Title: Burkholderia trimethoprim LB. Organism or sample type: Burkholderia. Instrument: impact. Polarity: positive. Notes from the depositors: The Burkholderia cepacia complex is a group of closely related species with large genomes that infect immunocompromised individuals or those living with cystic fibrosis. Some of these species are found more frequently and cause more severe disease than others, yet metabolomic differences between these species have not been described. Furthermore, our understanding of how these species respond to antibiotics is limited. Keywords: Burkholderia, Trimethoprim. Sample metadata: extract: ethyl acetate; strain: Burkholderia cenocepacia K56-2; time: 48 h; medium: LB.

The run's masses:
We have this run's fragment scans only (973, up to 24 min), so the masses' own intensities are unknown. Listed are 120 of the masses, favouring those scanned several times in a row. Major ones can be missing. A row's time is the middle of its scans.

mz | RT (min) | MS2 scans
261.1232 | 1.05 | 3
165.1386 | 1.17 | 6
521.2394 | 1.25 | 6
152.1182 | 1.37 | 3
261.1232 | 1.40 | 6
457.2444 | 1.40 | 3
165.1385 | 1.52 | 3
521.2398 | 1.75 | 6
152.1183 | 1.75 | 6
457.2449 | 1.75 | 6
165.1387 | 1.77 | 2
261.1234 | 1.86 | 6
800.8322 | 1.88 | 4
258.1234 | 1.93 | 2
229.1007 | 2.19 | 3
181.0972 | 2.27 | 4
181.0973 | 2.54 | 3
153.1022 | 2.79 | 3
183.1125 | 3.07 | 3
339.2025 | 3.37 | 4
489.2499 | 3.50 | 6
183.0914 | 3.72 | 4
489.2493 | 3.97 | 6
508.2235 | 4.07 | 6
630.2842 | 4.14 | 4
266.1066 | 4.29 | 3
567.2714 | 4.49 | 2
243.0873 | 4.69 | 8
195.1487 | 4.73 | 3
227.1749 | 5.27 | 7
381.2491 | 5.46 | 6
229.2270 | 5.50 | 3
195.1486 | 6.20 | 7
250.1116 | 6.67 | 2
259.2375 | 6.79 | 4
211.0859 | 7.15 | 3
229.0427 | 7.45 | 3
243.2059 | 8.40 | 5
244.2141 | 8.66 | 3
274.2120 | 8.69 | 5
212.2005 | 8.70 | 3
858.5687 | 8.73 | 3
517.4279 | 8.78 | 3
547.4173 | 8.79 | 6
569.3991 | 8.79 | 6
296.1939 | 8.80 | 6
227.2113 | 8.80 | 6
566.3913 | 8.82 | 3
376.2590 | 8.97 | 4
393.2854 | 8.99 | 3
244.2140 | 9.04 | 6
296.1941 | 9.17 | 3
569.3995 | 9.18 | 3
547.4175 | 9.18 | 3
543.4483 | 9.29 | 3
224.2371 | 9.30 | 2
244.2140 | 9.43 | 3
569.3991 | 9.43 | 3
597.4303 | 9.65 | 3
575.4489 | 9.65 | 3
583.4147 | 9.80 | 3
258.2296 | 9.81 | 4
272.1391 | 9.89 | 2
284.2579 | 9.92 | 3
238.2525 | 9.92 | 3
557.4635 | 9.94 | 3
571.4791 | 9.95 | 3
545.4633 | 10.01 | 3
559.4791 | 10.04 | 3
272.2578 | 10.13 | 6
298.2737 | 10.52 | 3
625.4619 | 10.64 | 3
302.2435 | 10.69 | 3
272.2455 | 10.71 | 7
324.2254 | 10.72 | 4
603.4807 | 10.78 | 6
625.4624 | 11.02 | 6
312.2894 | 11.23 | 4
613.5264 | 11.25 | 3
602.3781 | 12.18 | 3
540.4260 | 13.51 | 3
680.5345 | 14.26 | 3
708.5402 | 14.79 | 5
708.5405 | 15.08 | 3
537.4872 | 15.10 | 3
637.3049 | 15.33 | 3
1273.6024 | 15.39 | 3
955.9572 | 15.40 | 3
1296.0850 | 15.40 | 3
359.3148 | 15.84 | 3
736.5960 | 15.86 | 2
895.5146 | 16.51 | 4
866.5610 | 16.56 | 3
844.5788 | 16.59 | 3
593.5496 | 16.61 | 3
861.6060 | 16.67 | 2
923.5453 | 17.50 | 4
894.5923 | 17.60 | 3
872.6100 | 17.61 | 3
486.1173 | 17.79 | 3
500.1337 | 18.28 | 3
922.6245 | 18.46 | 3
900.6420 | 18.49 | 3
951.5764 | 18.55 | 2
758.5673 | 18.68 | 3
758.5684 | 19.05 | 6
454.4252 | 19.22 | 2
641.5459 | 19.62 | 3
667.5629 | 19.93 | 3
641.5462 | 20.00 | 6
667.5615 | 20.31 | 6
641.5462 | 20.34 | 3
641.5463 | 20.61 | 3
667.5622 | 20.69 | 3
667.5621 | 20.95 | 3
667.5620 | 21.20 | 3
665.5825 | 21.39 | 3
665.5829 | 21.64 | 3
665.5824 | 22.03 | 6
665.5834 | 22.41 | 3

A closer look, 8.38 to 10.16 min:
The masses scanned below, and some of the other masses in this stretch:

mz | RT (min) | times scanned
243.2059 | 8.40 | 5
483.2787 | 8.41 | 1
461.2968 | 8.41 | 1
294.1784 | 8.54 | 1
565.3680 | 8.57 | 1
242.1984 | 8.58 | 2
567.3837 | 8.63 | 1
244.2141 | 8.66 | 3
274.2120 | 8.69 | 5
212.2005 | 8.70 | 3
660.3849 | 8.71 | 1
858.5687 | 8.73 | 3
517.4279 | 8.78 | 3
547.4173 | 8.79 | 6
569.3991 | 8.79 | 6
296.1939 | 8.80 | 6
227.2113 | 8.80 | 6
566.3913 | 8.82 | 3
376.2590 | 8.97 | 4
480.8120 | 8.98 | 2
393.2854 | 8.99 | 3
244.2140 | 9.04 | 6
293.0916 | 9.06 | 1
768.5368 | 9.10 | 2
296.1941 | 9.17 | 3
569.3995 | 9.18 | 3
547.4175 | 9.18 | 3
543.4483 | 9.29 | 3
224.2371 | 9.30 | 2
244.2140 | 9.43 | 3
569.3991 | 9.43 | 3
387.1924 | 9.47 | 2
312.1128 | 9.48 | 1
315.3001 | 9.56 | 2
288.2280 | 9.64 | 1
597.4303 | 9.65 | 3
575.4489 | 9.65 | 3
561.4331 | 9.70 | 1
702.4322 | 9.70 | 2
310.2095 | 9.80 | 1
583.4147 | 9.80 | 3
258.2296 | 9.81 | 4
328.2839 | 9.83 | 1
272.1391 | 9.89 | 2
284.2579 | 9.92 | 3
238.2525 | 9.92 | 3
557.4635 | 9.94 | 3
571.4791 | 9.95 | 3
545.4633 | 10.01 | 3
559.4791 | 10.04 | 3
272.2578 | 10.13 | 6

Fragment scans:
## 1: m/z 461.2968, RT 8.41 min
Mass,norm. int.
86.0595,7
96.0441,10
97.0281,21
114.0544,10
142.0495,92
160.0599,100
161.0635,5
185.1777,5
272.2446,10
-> By mass alone: 142.0495 C6H8NO3+, 114.0544 C5H8NO2+, 97.0281 C5H5O2+, 96.0441 C5H6NO+, 86.0595 C4H8NO+. No confident formula. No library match.

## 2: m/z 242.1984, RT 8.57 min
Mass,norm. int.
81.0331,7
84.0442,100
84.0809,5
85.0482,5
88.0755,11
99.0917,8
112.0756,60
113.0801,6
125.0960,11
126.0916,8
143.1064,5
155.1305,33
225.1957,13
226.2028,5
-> By mass alone: 99.0917 C5H11N2+. No confident formula. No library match.

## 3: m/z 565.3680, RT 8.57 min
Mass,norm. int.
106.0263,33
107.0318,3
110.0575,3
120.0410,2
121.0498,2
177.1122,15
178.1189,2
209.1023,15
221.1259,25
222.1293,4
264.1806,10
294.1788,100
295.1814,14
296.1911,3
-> Tentative composition C26H50N6NaO6+.
Peak assignments: 294.1788 = C13H25N3NaO3+; 221.1259 = C10H18N2NaO2+; 106.0263 = C4H5NNaO+

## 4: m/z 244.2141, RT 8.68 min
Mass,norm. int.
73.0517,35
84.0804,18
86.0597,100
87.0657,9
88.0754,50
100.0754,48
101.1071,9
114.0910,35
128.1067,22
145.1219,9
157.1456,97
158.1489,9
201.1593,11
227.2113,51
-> By mass alone: 101.1071 C5H13N2+. No confident formula. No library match.

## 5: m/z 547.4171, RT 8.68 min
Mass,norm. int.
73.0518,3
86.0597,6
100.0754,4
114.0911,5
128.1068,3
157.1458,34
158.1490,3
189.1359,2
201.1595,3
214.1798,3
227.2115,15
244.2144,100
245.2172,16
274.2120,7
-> Tentative composition C26H55N6O6+.
Peak assignments: 274.2120 = C13H28N3O3+; 227.2115 = C13H27N2O+; 114.0911 = C6H12NO+; 86.0597 = C4H8NO+

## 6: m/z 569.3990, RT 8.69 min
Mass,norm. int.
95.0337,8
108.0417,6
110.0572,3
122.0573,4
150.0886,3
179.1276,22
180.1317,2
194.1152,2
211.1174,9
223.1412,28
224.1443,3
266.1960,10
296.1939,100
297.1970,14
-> Tentative composition C26H54N6NaO6+.
Peak assignments: 296.1939 = C13H27N3NaO3+; 223.1412 = C10H20N2NaO2+; 179.1276 = C8H19O4+; 108.0417 = C4H7NNaO+; 95.0337 = C2H7O4+

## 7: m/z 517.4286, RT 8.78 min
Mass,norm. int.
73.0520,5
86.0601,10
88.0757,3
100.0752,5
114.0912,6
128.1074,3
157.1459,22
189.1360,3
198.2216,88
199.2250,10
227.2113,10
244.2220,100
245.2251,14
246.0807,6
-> By mass alone: 114.0912 C6H12NO+, 86.0601 C4H8NO+. No confident formula. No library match.

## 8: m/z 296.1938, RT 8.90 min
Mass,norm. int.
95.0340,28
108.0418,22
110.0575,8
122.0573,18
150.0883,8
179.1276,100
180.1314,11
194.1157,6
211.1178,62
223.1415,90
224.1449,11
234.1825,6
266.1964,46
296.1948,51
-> [M+Na]+ of C13H27N3O3, probably Fragin, CCCCCCCC(=O)NCC(C(C)C)[N+]([O-])=NO. Another ion of the same compound would help confirm this.
Peak assignments: 296.1948 = precursor; 223.1415 = C10H20N2NaO2+ loss of C3H7NO; 150.0883 = C7H13NNaO+ loss of C6H14N2O2; 122.0573 = C5H9NNaO+ loss of C8H18N2O2; 110.0575 = C4H9NNaO+ loss of C9H18N2O2; 108.0418 = C4H7NNaO+ loss of C9H20N2O2

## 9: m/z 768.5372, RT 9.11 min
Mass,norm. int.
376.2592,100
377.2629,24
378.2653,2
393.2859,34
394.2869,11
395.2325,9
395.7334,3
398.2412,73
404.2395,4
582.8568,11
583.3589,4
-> Ion C42H70N7O6+, likely [2M+NH4]+ of C21H33N3O3; structure open. Another ion of the same compound would help confirm this.
Peak assignments: 583.3589 = C31H47N6O5+ loss of C11H23NO; 395.2325 = C24H31N2O3+; 393.2859 = C21H37N4O3+; 376.2592 = C21H34N3O3+

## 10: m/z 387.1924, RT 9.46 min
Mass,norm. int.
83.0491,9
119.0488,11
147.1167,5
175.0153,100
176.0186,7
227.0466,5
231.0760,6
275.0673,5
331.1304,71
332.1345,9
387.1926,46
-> Tentative composition C19H32O6P+.
Possible structures for C19H31O6P [M+H]+ (probability): CC(C)(C)c1ccc(OP2(=O)OCC(CO)(CO)CO2)c(C(C)(C)C)c1 (in silico) 0.18; none of these 0.82
Peak assignments: 387.1926 = precursor; 331.1304 = C15H24O6P+ loss of C4H8; 275.0673 = C11H16O6P+ loss of C8H16; 227.0466 = C10H12O4P+ loss of C9H20O2; 175.0153 = C6H8O4P+; 147.1167 = C11H15+; 119.0488 = C8H7O+; 83.0491 = C5H7O+

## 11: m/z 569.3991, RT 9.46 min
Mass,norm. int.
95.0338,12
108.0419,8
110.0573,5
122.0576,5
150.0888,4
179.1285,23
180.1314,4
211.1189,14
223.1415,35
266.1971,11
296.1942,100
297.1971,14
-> Tentative composition C26H54N6NaO6+.
Peak assignments: 296.1942 = C13H27N3NaO3+; 266.1971 = C13H24N5O+; 223.1415 = C10H20N2NaO2+; 211.1189 = C9H15N4O2+; 179.1285 = C9H15N4+; 122.0576 = C5H9NNaO+; 110.0573 = C4H9NNaO+; 108.0419 = C4H7NNaO+; 95.0338 = C2H7O4+

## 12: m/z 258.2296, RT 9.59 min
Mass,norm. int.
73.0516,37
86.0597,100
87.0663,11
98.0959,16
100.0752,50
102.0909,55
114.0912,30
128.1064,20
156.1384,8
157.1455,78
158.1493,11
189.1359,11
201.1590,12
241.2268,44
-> No confident formula. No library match.

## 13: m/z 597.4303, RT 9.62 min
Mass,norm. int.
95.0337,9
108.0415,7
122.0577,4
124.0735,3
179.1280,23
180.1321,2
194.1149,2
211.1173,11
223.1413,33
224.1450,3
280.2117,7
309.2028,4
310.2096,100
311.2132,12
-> Tentative composition C28H58N6NaO6+. Another ion of the same compound would help confirm this.
Peak assignments: 310.2096 = C14H29N3NaO3+; 223.1413 = C10H20N2NaO2+; 122.0577 = C5H9NNaO+; 108.0415 = C4H7NNaO+; 95.0337 = C2H7O4+

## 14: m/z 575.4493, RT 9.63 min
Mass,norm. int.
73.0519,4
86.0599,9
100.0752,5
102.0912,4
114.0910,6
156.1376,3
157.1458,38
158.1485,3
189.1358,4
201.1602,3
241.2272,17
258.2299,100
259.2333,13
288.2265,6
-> Tentative composition C28H59N6O6+. Another ion of the same compound would help confirm this.
Peak assignments: 288.2265 = C14H30N3O3+; 241.2272 = C14H29N2O+; 114.0910 = C6H12NO+; 102.0912 = C5H12NO+; 100.0752 = C5H10NO+; 86.0599 = C4H8NO+

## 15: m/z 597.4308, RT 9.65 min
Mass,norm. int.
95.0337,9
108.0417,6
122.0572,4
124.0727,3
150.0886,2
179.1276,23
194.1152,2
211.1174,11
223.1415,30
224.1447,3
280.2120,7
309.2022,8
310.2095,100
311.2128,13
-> Tentative composition C28H58N6NaO6+. Another ion of the same compound would help confirm this.
Peak assignments: 310.2095 = C14H29N3NaO3+; 223.1415 = C10H20N2NaO2+; 179.1276 = C8H19O4+; 122.0572 = C5H9NNaO+; 108.0417 = C4H7NNaO+; 95.0337 = C2H7O4+

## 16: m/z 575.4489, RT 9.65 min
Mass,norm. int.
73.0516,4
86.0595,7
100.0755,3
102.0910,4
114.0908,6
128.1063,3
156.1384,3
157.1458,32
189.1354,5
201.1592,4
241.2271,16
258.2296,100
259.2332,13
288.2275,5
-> Tentative composition C28H59N6O6+. Another ion of the same compound would help confirm this.
Peak assignments: 288.2275 = C14H30N3O3+; 241.2271 = C14H29N2O+; 114.0908 = C6H12NO+; 102.0910 = C5H12NO+; 86.0595 = C4H8NO+

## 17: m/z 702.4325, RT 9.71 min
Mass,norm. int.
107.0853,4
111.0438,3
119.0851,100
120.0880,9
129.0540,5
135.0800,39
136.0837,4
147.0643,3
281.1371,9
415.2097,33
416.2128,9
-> By mass alone: 135.0800 C9H11O+, 119.0851 C9H11+. No confident formula. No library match.

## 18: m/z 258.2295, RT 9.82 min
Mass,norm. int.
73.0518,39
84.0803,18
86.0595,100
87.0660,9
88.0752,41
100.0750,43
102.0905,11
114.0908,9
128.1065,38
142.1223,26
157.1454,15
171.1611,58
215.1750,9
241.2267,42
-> No confident formula. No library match.

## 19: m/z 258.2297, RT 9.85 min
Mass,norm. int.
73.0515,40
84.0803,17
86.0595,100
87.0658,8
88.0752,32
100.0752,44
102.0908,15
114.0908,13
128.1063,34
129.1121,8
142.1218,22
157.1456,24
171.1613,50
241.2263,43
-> No confident formula. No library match.

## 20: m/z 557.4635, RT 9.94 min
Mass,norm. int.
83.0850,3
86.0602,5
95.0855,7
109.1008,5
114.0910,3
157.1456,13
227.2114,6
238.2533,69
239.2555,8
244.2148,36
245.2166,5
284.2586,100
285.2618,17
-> By mass alone: 109.1008 C8H13+, 95.0855 C7H11+. No confident formula. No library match.

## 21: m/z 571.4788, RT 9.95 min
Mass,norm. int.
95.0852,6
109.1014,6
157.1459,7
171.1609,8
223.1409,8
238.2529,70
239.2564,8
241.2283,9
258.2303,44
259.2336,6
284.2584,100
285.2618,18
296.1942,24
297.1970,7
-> By mass alone: 109.1014 C8H13+, 95.0852 C7H11+. No confident formula. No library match.

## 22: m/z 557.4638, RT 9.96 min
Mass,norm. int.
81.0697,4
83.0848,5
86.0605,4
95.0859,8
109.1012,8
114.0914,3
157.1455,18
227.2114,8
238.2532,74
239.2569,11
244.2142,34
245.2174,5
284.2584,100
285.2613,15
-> By mass alone: 109.1012 C8H13+, 95.0859 C7H11+. Tentative formulas, best first: C35H61N2O3+ 0.20. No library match.

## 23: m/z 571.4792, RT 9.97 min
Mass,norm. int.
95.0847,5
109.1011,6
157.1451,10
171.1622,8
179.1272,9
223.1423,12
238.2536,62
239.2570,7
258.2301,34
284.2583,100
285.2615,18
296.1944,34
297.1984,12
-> By mass alone: 109.1011 C8H13+, 95.0847 C7H11+. No confident formula. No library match.

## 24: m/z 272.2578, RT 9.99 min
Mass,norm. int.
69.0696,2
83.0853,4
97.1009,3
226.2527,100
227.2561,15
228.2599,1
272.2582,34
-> [M+H]+ of C16H33NO2; a weak lead is 2-aminohexadecanoic acid, CCCCCCCCCCCCCCC(N)C(=O)O or something close to it. Likely class: Carboxylic acids and derivatives.
Peak assignments: 272.2582 = precursor; 226.2527 = C15H32N+ loss of CH2O2; 83.0853 = C6H11+ loss of C10H23NO2

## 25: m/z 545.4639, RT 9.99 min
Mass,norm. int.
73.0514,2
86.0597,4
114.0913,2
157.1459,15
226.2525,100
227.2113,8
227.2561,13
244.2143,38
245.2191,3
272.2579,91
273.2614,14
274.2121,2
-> Tentative formulas, best first: C34H61N2O3+ 0.11. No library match.

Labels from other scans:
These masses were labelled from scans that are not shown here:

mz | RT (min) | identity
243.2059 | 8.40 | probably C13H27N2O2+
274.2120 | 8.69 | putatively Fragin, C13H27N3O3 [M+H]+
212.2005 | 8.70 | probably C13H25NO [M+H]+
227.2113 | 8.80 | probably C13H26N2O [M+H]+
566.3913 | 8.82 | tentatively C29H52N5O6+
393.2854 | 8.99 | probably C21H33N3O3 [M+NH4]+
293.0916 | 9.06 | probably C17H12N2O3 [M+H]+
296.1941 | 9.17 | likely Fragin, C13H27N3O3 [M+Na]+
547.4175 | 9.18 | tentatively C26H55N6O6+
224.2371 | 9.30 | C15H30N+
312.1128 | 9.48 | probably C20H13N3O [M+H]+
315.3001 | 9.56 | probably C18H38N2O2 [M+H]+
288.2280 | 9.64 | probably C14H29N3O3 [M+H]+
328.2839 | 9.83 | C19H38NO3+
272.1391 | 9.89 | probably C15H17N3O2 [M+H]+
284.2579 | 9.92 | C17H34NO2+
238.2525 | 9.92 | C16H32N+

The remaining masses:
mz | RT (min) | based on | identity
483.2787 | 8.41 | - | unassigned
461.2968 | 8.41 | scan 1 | unassigned
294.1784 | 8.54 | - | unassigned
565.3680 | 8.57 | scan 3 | tentatively C26H50N6NaO6+
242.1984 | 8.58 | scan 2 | unassigned
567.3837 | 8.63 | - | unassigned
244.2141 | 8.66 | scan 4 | unassigned
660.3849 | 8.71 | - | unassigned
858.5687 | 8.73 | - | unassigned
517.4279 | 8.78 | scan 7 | unassigned
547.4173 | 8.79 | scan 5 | tentatively C26H55N6O6+
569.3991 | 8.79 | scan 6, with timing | probably [2M+Na]+ of the molecule that gives 296.1939 (likely Fragin)
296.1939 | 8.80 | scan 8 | likely Fragin, C13H27N3O3 [M+Na]+
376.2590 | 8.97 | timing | probably [M+H]+ of the molecule that gives 393.2854 (C21H33N3O3)
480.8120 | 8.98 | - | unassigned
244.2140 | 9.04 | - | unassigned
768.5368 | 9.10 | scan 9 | probably C21H33N3O3 [2M+NH4]+
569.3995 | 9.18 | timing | probably [2M+Na]+ of the molecule that gives 296.1941 (likely Fragin)
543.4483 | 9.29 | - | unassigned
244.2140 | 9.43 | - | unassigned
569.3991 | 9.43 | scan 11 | tentatively C26H54N6NaO6+
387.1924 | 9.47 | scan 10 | tentatively C19H32O6P+
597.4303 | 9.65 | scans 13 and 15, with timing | probably [2M+Na]+ of the molecule that gives 288.2280 (C14H29N3O3)
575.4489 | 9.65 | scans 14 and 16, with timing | probably [2M+H]+ of the molecule that gives 288.2280 (C14H29N3O3)
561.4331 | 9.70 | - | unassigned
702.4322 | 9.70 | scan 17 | unassigned
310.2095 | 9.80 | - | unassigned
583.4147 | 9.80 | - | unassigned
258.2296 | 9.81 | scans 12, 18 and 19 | unassigned
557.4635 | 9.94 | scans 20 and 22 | unassigned
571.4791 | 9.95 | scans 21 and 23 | unassigned
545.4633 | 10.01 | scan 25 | unassigned
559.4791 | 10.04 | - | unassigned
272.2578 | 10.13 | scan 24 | tentatively 2-aminohexadecanoic acid or an isomer, C16H33NO2 [M+H]+

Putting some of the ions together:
- At 8.80 min, 2 masses probably come from one molecule, likely Fragin (C13H27N3O3): 296.1939 [M+Na]+ and 569.3991 [2M+Na]+.
- At 8.99 min, 2 masses probably come from one molecule, C21H33N3O3: 393.2854 [M+NH4]+ and 376.2590 [M+H]+.
- At 9.17 min, 2 masses probably come from one molecule, likely Fragin (C13H27N3O3): 296.1941 [M+Na]+ and 569.3995 [2M+Na]+.
- At 9.64 min, 3 masses probably come from one molecule, C14H29N3O3: 288.2280 [M+H]+, 575.4489 [2M+H]+ and 597.4303 [2M+Na]+.